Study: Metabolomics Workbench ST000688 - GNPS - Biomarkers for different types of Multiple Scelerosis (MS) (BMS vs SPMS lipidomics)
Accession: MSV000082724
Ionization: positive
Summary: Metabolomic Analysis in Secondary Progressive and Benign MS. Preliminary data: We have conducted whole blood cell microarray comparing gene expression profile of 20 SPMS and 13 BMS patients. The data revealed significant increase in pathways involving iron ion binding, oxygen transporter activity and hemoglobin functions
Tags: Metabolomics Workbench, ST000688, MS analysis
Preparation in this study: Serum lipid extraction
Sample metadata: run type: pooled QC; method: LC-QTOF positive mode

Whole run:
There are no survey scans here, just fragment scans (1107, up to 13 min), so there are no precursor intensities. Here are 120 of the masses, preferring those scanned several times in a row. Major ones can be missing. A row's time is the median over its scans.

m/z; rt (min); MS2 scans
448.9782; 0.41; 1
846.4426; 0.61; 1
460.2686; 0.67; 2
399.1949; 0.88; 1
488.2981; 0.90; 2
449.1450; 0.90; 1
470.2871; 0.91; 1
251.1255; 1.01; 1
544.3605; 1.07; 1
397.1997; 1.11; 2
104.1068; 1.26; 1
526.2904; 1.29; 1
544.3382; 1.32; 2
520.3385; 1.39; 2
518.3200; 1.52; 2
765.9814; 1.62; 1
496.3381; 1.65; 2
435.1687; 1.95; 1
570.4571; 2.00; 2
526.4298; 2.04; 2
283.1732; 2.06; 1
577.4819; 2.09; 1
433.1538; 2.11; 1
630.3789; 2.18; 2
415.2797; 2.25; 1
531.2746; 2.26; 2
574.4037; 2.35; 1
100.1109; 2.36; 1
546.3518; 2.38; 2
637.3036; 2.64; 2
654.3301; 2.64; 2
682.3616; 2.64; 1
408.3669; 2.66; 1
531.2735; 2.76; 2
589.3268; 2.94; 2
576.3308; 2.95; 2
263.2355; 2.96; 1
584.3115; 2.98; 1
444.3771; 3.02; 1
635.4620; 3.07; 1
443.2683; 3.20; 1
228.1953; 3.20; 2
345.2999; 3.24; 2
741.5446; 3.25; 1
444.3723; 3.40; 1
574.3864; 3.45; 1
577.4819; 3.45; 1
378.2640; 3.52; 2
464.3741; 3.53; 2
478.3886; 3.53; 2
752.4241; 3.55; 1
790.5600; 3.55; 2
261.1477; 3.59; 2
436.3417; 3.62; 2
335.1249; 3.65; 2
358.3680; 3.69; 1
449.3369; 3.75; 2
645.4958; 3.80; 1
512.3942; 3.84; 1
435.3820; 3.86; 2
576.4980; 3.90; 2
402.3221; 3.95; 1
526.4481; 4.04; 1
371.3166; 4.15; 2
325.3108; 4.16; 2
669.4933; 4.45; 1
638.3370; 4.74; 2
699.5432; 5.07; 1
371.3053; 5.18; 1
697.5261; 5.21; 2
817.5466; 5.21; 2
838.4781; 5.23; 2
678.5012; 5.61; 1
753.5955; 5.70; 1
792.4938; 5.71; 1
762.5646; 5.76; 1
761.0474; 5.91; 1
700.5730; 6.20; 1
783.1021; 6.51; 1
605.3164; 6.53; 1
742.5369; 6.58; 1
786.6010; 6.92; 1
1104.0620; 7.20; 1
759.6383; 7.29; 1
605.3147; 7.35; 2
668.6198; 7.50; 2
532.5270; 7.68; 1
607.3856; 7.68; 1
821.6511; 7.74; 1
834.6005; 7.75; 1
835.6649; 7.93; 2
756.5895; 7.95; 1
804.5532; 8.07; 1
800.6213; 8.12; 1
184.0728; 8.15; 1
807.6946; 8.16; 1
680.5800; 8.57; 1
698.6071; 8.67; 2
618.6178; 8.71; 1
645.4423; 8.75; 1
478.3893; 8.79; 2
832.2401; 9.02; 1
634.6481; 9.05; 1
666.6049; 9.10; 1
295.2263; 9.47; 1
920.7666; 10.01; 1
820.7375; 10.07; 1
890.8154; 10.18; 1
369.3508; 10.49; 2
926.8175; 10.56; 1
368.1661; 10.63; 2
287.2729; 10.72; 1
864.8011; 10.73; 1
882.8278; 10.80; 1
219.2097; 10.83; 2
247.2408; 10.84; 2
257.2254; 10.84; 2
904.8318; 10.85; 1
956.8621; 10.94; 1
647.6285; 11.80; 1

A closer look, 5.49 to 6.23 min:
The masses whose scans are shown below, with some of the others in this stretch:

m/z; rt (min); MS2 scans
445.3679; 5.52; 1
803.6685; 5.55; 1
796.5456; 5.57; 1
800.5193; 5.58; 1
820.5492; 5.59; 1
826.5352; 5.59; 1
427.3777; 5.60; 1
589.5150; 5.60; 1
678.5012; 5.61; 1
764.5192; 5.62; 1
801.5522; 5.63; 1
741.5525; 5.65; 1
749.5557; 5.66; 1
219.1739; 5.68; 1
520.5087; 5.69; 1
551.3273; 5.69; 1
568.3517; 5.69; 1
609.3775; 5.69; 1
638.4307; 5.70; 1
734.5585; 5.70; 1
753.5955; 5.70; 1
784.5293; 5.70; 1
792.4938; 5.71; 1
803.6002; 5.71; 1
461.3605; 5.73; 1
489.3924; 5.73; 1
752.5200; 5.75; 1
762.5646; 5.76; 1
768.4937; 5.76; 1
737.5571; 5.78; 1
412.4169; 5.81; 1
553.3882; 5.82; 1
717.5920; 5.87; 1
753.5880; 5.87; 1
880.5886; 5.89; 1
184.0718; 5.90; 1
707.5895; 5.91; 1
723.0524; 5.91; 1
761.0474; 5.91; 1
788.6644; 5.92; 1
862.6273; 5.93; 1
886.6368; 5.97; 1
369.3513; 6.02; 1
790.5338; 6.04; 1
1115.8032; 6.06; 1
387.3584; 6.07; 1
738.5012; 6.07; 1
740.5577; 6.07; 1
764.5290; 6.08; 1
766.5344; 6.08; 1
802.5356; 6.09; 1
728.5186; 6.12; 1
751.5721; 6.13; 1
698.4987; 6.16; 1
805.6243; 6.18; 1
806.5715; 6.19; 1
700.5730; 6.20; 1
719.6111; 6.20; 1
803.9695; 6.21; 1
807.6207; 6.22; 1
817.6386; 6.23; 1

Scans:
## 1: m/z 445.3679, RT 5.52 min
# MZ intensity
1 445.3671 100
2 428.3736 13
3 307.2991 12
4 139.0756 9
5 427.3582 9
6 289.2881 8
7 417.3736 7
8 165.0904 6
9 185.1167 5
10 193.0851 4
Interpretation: Ion formula probably C29H49O3+. A better scan would help confirm this.
Annotated peaks:
- 445.3671 precursor
- 427.3582 C29H47O2+ (H2O lost)
- 417.3736 C28H49O2+ (CO lost)
- 307.2991 C21H39O+
- 289.2881 C21H37+
- 193.0851 C11H13O3+
- 185.1167 C10H17O3+
- 165.0904 C10H13O2+
- 139.0756 C8H11O2+

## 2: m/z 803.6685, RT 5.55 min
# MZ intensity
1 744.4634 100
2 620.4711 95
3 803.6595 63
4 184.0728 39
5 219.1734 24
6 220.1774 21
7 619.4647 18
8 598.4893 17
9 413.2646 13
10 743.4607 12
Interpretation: Ion formula probably C45H92N2O7P+. A better scan would help confirm this.

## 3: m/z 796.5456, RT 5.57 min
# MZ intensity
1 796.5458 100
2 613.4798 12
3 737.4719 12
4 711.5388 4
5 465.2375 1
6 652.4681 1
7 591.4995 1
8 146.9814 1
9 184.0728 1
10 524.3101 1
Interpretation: Lipid PC 34:2;O (C42H80NO9P, [M+Na]+); chains and positions are not fixed.
Annotated peaks:
- 796.5458 precursor
- 737.4719 C39H71NaO9P+ (C3H9N lost)
- 524.3101 C26H48NNaO6P+
- 465.2375 C23H39NaO6P+
- 146.9814 C2H5NaO4P+

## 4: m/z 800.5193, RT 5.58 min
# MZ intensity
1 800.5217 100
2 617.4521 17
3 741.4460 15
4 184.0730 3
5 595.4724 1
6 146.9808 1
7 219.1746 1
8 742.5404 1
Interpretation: Tentatively the lipid PC 36:6 (C44H76NO8P, [M+Na]+).
Annotated peaks:
- 800.5217 precursor
- 741.4460 C41H67NaO8P+ (C3H9N lost)
- 146.9808 C2H5NaO4P+

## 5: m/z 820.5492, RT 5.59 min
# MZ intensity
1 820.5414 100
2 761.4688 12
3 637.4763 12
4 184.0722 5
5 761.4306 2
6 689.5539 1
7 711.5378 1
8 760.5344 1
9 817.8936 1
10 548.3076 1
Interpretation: C44H80NNaO9P+; most likely C44H80NO9P as [M+Na]+. No structure assigned. A better scan would help confirm this.
Annotated peaks:
- 820.5414 precursor
- 761.4688 C41H71NaO9P+ (C3H9N lost)

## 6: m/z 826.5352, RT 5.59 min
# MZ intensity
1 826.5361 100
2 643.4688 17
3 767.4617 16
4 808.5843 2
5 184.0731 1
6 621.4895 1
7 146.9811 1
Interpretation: C46H78NNaO8P+; most likely C46H78NO8P as [M+Na]+. No structure assigned. Class: Glycerophospholipids.
Annotated peaks:
- 826.5361 precursor
- 767.4617 C43H69NaO8P+ (C3H9N lost)
- 146.9811 C2H5NaO4P+

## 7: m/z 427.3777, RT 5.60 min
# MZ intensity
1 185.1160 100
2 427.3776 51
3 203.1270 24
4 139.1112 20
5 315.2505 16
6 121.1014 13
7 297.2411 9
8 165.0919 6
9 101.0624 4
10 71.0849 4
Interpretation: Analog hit: Di(2-ethylhexyl) adipate | CCCCC(CC)COC(=O)CCCCC(=O)OCC(CC)CCCC | [M+H]+ | delta +56.0626 | +C4H8. So [M+H]+ of C26H50O4. The link is tentative.
Annotated peaks:
- 427.3776 precursor
- 315.2505 C18H35O4+
- 297.2411 C18H33O3+
- 203.1270 C10H19O4+
- 185.1160 C10H17O3+
- 71.0849 C5H11+

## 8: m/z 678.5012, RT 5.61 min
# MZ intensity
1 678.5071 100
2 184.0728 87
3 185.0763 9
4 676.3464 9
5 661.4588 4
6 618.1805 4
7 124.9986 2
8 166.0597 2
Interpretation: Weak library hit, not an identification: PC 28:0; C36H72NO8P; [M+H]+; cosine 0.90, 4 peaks.

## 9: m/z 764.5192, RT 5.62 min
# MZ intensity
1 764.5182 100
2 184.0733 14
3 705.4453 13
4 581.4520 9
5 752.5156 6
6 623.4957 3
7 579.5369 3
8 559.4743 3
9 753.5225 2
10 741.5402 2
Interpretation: The ion is C41H76NNaO8P+. Class: Glycerophospholipids.
Annotated peaks:
- 764.5182 precursor
- 705.4453 C38H67NaO8P+ (C3H9N lost)
- 623.4957 C39H68NaO4+

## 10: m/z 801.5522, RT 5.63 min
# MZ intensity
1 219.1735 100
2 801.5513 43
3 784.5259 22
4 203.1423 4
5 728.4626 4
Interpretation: Tentatively Irganox 3114, CC(C)(C)c1cc(Cn2c(=O)n(Cc3cc(C(C)(C)C)c(O)c(C(C)(C)C)c3)c(=O)n(Cc3cc(C(C)(C)C)c(O)c(C(C)(C)C)c3)c2=O)cc(C(C)(C)C)c1O (C48H69N3O6, [M+NH4]+). Class: Benzene and substituted derivatives.
Possible structures for C48H69N3O6 [M+NH4]+ (probability):
- Irganox 3114, CC(C)(C)c1cc(Cn2c(=O)n(Cc3cc(C(C)(C)C)c(O)c(C(C)(C)C)c3)c(=O)n(Cc3cc(C(C)(C)C)c(O)c(C(C)(C)C)c3)c2=O)cc(C(C)(C)C)c1O (65%)
- not listed (35%)
Annotated peaks:
- 801.5513 precursor
- 784.5259 C48H70N3O6+ (NH3 lost)
- 219.1735 C15H23O+

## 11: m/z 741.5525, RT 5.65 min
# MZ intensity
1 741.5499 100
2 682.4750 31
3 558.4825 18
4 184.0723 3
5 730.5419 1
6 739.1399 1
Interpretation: C39H79N2NaO7P+; most likely C39H79N2O7P as [M+Na]+. No structure assigned. Class: Sphingolipids.
Annotated peaks:
- 741.5499 precursor
- 682.4750 C36H70NNaO7P+ (C3H9N lost)

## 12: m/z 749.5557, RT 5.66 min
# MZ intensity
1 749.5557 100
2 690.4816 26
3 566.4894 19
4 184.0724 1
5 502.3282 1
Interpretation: C41H79N2NaO6P+; most likely C41H79N2O6P as [M+Na]+. No structure assigned. Class: Sphingolipids.
Annotated peaks:
- 749.5557 precursor
- 690.4816 C38H70NNaO6P+ (C3H9N lost)

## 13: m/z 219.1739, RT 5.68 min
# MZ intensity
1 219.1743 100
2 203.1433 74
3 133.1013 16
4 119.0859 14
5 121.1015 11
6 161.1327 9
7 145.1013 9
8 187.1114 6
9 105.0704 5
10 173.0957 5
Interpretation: The ion is C15H23O+.
Annotated peaks:
- 219.1743 precursor
- 203.1433 C14H19O+ (CH4 lost)
- 161.1327 C12H17+ (C3H6O lost)
- 145.1013 C11H13+ (C4H10O lost)
- 133.1013 C10H13+ (C5H10O lost)
- 121.1015 C9H13+ (C6H10O lost)
- 119.0859 C9H11+
- 105.0704 C8H9+

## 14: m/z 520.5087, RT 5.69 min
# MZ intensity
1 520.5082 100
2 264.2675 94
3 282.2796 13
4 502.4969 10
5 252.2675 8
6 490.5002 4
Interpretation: Fragments are those of a ceramide. Mass fits Cer 18:1;O2/16:0, C34H67NO3, as [M+H-H2O]+.
Annotated peaks:
- 520.5082 precursor
- 502.4969 C34H64NO+ (H2O lost)
- 490.5002 C33H64NO+ (CH2O lost)
- 282.2796 C18H36NO+
- 264.2675 C18H34N+
- 252.2675 C17H34N+

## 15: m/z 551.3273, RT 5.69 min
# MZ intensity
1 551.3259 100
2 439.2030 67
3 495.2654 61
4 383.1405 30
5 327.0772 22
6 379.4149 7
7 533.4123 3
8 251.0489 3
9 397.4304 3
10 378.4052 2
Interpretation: Tentatively bis(2,4-ditert-butylphenyl) phenyl phosphate, CC(C)(C)c1ccc(OP(=O)(Oc2ccccc2)Oc2ccc(C(C)(C)C)cc2C(C)(C)C)c(C(C)(C)C)c1 (C34H47O4P, [M+H]+). Class: Organic phosphoric acids and derivatives.
Possible structures for C34H47O4P [M+H]+ (probability):
- bis(2,4-ditert-butylphenyl) phenyl phosphate, CC(C)(C)c1ccc(OP(=O)(Oc2ccccc2)Oc2ccc(C(C)(C)C)cc2C(C)(C)C)c(C(C)(C)C)c1 (55%)
- not listed (45%)
Annotated peaks:
- 551.3259 precursor
- 495.2654 C30H40O4P+ (C4H8 lost)
- 439.2030 C26H32O4P+
- 383.1405 C22H24O4P+
- 327.0772 C18H16O4P+

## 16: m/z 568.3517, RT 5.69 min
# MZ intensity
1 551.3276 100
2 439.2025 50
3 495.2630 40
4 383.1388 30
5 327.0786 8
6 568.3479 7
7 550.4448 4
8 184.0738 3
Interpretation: Comes out with scan 15, and together they fit one molecule, C34H47O4P, as [M+H]+ there and [M+NH4]+ here. The ion is then C34H51NO4P+.
Possible structures for C34H47O4P [M+NH4]+ (probability):
- bis(2,4-ditert-butylphenyl) phenyl phosphate, CC(C)(C)c1ccc(OP(=O)(Oc2ccccc2)Oc2ccc(C(C)(C)C)cc2C(C)(C)C)c(C(C)(C)C)c1 (22%)
- CC(C)(C)c1ccc(OP(=O)(Oc2ccc(C(C)(C)C)cc2)Oc2ccc(C(C)(C)C)cc2C(C)(C)C)cc1 (in silico) (12%)
- not listed (66%)
Annotated peaks:
- 568.3479 precursor
- 551.3276 C34H48O4P+ (NH3 lost)
- 495.2630 C30H40O4P+ (C4H11N lost)
- 439.2025 C26H32O4P+
- 383.1388 C22H24O4P+
- 327.0786 C18H16O4P+

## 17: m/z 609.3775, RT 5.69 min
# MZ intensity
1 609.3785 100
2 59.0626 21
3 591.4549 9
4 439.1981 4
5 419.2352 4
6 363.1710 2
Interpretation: Ion formula probably C36H54N2O4P+. This ion alone may not settle the call.

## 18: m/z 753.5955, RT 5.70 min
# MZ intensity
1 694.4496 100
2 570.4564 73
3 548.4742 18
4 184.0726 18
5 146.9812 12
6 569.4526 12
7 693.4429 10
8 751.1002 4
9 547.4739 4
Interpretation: Ion formula probably C43H82N2O6P+. A better scan would help confirm this.

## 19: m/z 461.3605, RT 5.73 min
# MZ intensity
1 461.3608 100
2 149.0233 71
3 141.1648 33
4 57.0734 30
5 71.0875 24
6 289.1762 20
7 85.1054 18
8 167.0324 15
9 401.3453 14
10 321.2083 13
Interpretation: C29H49O4+; most likely C29H48O4 as [M+H]+. No structure assigned. A better scan would help confirm this.
Annotated peaks:
- 461.3608 precursor
- 167.0324 C8H7O4+
- 149.0233 C8H5O3+
- 141.1648 C10H21+

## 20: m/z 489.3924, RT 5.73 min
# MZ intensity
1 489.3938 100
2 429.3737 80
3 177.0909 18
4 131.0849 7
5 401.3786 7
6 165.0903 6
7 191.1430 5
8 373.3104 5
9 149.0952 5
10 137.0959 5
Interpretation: The ion is C31H53O4+.
Annotated peaks:
- 489.3938 precursor
- 429.3737 C29H49O2+ (C2H4O2 lost)
- 401.3786 C28H49O+ (C3H4O3 lost)
- 373.3104 C25H41O2+
- 191.1430 C13H19O+
- 177.0909 C11H13O2+
- 165.0903 C10H13O2+
- 149.0952 C10H13O+
- 137.0959 C9H13O+
- 131.0849 C10H11+

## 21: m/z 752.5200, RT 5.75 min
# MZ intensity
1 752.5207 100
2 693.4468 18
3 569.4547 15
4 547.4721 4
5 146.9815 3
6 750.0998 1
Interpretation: C40H76NNaO8P+; most likely C40H76NO8P as [M+Na]+. No structure assigned. Class: Glycerophospholipids.
Annotated peaks:
- 752.5207 precursor
- 693.4468 C37H67NaO8P+ (C3H9N lost)
- 146.9815 C2H5NaO4P+

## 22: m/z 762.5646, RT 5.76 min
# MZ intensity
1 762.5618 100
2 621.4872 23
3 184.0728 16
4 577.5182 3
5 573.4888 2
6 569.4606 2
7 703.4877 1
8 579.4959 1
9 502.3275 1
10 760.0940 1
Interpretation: Tentatively the lipid PS O-35:1 (C41H80NO9P, [M+H]+).
Annotated peaks:
- 762.5618 precursor
- 703.4877 C38H72O9P+ (C3H9N lost)
- 621.4872 C34H70O7P+
- 579.4959 C36H67O5+
- 577.5182 C37H69O4+
- 502.3275 C26H49NO6P+
- 184.0728 C5H15NO4P+

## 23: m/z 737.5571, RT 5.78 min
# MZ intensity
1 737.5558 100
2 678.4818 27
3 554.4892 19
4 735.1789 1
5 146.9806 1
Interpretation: C40H79N2NaO6P+; most likely C40H79N2O6P as [M+Na]+. No structure assigned.
Annotated peaks:
- 737.5558 precursor
- 678.4818 C37H70NNaO6P+ (C3H9N lost)

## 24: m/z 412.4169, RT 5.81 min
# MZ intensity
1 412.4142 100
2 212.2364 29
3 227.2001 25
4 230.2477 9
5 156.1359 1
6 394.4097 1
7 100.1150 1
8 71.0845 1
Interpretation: C26H54NO2+; most likely C26H53NO2 as [M+H]+. No structure assigned. Class: Fatty Acyls.
Possible structures for C26H53NO2 [M+H]+ (probability):
- CCCCCCCCCCCCNCCOC(=O)CCCCCCCCCCC (in silico) (14%)
- not listed (86%)
Annotated peaks:
- 412.4142 precursor
- 230.2477 C14H32NO+
- 227.2001 C14H27O2+
- 212.2364 C14H30N+

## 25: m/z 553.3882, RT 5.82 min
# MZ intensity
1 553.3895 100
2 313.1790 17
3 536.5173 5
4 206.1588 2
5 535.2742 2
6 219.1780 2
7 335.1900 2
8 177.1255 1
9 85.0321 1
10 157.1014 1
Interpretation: C30H58NaO5S+; most likely C30H58O5S as [M+Na]+. No structure assigned. Class: Carboxylic acids and derivatives. This ion alone may not settle the call.
Annotated peaks:
- 553.3895 precursor
- 335.1900 C16H31O5S+
- 313.1790 C15H30NaO3S+
- 219.1780 C12H27OS+
- 177.1255 C10H18NaO+
- 157.1014 C12H13+

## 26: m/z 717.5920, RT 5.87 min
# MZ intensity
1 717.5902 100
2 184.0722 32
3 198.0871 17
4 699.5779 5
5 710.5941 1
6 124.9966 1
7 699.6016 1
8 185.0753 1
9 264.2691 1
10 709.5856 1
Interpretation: Level 3: SM 35:1;O2 | C40H81N2O6P | [M+H]+.
Annotated peaks:
- 717.5902 precursor
- 699.5779 C40H80N2O5P+ (H2O lost)
- 198.0871 C6H17NO4P+
- 184.0722 C5H15NO4P+

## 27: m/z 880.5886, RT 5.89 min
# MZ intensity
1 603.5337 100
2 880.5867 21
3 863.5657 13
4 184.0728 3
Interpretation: C45H87NO13P+; most likely C45H83O13P as [M+NH4]+. No structure assigned. Class: Glycerophospholipids.
Annotated peaks:
- 880.5867 precursor
- 863.5657 C45H84O13P+ (NH3 lost)
- 603.5337 C39H71O4+

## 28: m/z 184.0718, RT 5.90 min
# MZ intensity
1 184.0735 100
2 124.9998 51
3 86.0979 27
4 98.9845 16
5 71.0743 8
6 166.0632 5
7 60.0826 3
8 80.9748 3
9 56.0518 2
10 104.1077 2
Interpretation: Ion formula probably C5H15NO4P+. A better scan would help confirm this.
Annotated peaks:
- 184.0735 precursor
- 166.0632 C5H13NO3P+ (H2O lost)
- 124.9998 C2H6O4P+ (C3H9N lost)
- 98.9845 H4O4P+ (C5H11N lost)

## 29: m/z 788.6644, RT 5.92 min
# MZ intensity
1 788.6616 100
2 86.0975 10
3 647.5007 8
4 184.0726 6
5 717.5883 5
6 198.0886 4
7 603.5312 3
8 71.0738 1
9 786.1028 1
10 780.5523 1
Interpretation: Tentatively the lipid SM 39:2;O2 (C44H87N2O6P, [M+NH4]+).
Annotated peaks:
- 788.6616 precursor
- 717.5883 C40H82N2O6P+ (C4H9N lost)
- 198.0886 C6H17NO4P+
- 86.0975 C5H12N+

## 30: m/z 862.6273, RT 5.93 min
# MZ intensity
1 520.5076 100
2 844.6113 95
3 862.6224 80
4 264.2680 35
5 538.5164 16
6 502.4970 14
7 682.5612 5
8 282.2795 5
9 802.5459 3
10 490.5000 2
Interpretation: C46H87NO13, seen as [M+H]+: Hex2Cer 18:1;O2/16:0. Double-bond positions are not determined. Compound class: dihexosylceramide.
Annotated peaks:
- 862.6224 precursor
- 538.5164 C34H68NO3+
- 520.5076 C34H66NO2+
- 502.4970 C34H64NO+
- 490.5000 C33H64NO+
- 282.2795 C18H36NO+
- 264.2680 C18H34N+

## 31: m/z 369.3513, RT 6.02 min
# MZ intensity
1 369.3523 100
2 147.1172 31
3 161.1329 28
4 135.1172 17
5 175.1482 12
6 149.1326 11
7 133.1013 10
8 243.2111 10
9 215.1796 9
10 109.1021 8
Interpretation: The ion is C27H45+. Class: Steroids and steroid derivatives.
Annotated peaks:
- 369.3523 precursor
- 243.2111 C18H27+
- 215.1796 C16H23+
- 175.1482 C13H19+
- 161.1329 C12H17+
- 149.1326 C11H17+
- 147.1172 C11H15+
- 135.1172 C10H15+
- 133.1013 C10H13+
- 109.1021 C8H13+

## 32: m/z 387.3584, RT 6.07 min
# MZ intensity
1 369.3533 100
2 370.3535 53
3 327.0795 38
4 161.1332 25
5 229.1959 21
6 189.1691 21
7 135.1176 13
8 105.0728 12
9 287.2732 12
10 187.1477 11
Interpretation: Low-mass fragments fit 161.1332 C12H17+, 135.1176 C10H15+.

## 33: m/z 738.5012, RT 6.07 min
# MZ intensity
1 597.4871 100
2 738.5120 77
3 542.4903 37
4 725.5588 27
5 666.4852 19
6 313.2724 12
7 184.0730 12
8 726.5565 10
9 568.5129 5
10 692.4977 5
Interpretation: The ion is C41H73NO8P+. Class: Glycerophospholipids.
Annotated peaks:
- 738.5120 precursor
- 692.4977 C40H71NO6P+ (CH2O2 lost)
- 666.4852 C38H69NO6P+ (C3H4O2 lost)
- 597.4871 C39H65O4+
- 542.4903 C36H64NO2+
- 313.2724 C19H37O3+
- 184.0730 C5H15NO4P+

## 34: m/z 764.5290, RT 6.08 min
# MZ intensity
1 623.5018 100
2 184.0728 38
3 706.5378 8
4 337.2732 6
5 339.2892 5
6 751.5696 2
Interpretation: C43H75NO8P+; most likely C43H74NO8P as [M+H]+. No structure assigned. Class: Glycerophospholipids.
Annotated peaks:
- 623.5018 C41H67O4+
- 339.2892 C21H39O3+
- 337.2732 C21H37O3+
- 184.0728 C5H15NO4P+

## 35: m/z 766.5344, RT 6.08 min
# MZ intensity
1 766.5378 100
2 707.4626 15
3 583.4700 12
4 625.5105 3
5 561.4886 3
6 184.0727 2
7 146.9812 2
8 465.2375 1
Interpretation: The ion is C41H78NNaO8P+. Class: Glycerophospholipids.
Annotated peaks:
- 766.5378 precursor
- 707.4626 C38H69NaO8P+ (C3H9N lost)
- 146.9812 C2H5NaO4P+

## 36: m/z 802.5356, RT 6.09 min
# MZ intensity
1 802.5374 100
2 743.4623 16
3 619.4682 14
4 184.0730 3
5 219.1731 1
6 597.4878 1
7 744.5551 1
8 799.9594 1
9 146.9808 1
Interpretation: Probably PC 36:5, C44H78NO8P, as [M+Na]+.
Annotated peaks:
- 802.5374 precursor
- 743.4623 C41H69NaO8P+ (C3H9N lost)

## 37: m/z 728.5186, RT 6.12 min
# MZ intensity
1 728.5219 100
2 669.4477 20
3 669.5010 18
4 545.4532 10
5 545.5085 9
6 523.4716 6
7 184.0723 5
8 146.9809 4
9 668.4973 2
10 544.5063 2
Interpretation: Ion formula probably C38H76NNaO8P+. Class: Glycerophospholipids. A better scan would help confirm this.
Annotated peaks:
- 728.5219 precursor
- 669.4477 C35H67NaO8P+ (C3H9N lost)
- 668.4973 C36H72NNaO6P+ (C2H4O2 lost)
- 146.9809 C2H5NaO4P+

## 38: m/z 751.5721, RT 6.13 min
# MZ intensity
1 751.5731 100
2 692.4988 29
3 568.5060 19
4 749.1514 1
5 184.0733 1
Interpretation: Lipid SM 36:2;O2 (C41H81N2O6P, [M+Na]+); chains and positions are not fixed.
Annotated peaks:
- 751.5731 precursor
- 692.4988 C38H72NNaO6P+ (C3H9N lost)

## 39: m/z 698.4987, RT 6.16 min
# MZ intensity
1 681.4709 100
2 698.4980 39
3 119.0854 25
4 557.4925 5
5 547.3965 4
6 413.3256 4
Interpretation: Ion formula probably C42H68NO7+.
Possible structures for C42H64O7 [M+NH4]+ (probability):
- CCCCCCCCCCCCCCCCCC(=O)OCC(O)C1OC(c2ccc(C)c(C)c2)OC2COC(c3ccc(C)c(C)c3)OC21 (14%)
- not listed (86%)
Annotated peaks:
- 698.4980 precursor
- 681.4709 C42H65O7+ (NH3 lost)
- 557.4925 C37H65O3+
- 119.0854 C9H11+

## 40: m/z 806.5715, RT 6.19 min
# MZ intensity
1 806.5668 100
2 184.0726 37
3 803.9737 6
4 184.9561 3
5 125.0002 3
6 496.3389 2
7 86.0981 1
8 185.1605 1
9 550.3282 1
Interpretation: PC 38:6, C46H80NO8P, [M+H]+; phosphatidylcholine by its class-specific fragments. Only the total of carbons and double bonds is known.
Annotated peaks:
- 806.5668 precursor
- 184.0726 C5H15NO4P+
- 125.0002 C2H6O4P+

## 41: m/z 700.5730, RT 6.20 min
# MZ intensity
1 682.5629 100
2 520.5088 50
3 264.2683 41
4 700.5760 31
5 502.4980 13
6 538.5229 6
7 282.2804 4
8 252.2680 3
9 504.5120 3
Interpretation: HexCer 18:1;O2/16:0, C40H77NO8, [M+H]+; hexosylceramide by its class-specific fragments.
Annotated peaks:
- 700.5760 precursor
- 682.5629 C40H76NO7+ (H2O lost)
- 520.5088 C34H66NO2+
- 502.4980 C34H64NO+
- 282.2804 C18H36NO+
- 264.2683 C18H34N+

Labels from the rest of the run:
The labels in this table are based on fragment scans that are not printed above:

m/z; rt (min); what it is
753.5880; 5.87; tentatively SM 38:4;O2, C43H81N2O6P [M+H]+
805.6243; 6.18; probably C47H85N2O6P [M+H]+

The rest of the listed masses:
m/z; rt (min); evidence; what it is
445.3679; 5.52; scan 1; tentatively C29H49O3+
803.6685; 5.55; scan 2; tentatively C45H92N2O7P+
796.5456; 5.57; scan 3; PC 34:2;O, C42H80NO9P [M+Na]+
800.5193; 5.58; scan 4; tentatively PC 36:6, C44H76NO8P [M+Na]+
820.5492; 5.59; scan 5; probably C44H80NO9P [M+Na]+
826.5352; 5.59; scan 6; probably C46H78NO8P [M+Na]+
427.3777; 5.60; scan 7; probably C26H50O4 [M+H]+
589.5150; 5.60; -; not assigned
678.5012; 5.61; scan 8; not assigned
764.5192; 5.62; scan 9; C41H76NNaO8P+
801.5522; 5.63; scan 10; tentatively Irganox 3114, C48H69N3O6 [M+NH4]+, usually a lab contaminant
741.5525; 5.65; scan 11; probably C39H79N2O7P [M+Na]+
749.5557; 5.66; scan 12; probably C41H79N2O6P [M+Na]+
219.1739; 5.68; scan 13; C15H23O+
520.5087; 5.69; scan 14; Cer 18:1;O2/16:0, C34H67NO3 [M+H-H2O]+
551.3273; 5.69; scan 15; tentatively bis(2,4-ditert-butylphenyl) phenyl phosphate, C34H47O4P [M+H]+, usually a lab contaminant
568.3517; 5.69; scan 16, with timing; probably [M+NH4]+ of the molecule that gives 551.3273 (tentatively bis(2,4-ditert-butylphenyl) phenyl phosphate), usually a lab contaminant
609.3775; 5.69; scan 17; tentatively C36H54N2O4P+
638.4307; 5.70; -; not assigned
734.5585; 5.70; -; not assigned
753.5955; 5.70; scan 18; tentatively C43H82N2O6P+
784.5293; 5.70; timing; probably [M+H]+ of the molecule that gives 801.5522 (tentatively Irganox 3114), usually a lab contaminant
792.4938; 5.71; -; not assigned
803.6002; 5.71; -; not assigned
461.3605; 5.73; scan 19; probably C29H48O4 [M+H]+
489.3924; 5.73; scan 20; C31H53O4+
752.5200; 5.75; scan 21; probably C40H76NO8P [M+Na]+
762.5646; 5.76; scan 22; tentatively PS O-35:1, C41H80NO9P [M+H]+
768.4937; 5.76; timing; probably [M+K]+ of the molecule that gives 752.5200 (C40H76NO8P)
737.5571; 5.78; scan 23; probably C40H79N2O6P [M+Na]+
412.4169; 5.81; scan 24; probably C26H53NO2 [M+H]+
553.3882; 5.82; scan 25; probably C30H58O5S [M+Na]+
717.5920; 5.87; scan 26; SM 35:1;O2, C40H81N2O6P [M+H]+
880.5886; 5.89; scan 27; probably C45H83O13P [M+NH4]+
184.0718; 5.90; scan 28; tentatively C5H15NO4P+
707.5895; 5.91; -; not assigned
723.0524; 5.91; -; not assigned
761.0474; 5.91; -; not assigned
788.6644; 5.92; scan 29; tentatively SM 39:2;O2, C44H87N2O6P [M+NH4]+
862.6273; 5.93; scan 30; putatively Hex2Cer 18:1;O2/16:0, C46H87NO13 [M+H]+
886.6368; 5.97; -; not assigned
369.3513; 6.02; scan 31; C27H45+
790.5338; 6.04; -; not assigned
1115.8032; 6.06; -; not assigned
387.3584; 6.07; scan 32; not assigned
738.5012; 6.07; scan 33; C41H73NO8P+
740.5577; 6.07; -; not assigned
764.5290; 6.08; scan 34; probably C43H74NO8P [M+H]+
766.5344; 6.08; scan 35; C41H78NNaO8P+
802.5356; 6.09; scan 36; likely PC 36:5, C44H78NO8P [M+Na]+
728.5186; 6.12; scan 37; tentatively C38H76NNaO8P+
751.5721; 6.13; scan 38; SM 36:2;O2, C41H81N2O6P [M+Na]+
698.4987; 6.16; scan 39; tentatively C42H68NO7+
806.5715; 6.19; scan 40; PC 38:6, C46H80NO8P [M+H]+
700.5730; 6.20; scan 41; HexCer 18:1;O2/16:0, C40H77NO8 [M+H]+
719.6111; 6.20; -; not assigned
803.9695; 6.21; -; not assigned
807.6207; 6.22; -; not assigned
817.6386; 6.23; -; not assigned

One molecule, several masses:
- At 5.63 min, 2 masses probably come from one molecule, tentatively Irganox 3114 (C48H69N3O6), usually a lab contaminant: 801.5522 [M+NH4]+ and 784.5293 [M+H]+.
- At 5.69 min, 2 masses probably come from one molecule, tentatively bis(2,4-ditert-butylphenyl) phenyl phosphate (C34H47O4P), usually a lab contaminant: 551.3273 [M+H]+ and 568.3517 [M+NH4]+.
- At 5.75 min, 2 masses probably come from one molecule, C40H76NO8P: 752.5200 [M+Na]+ and 768.4937 [M+K]+.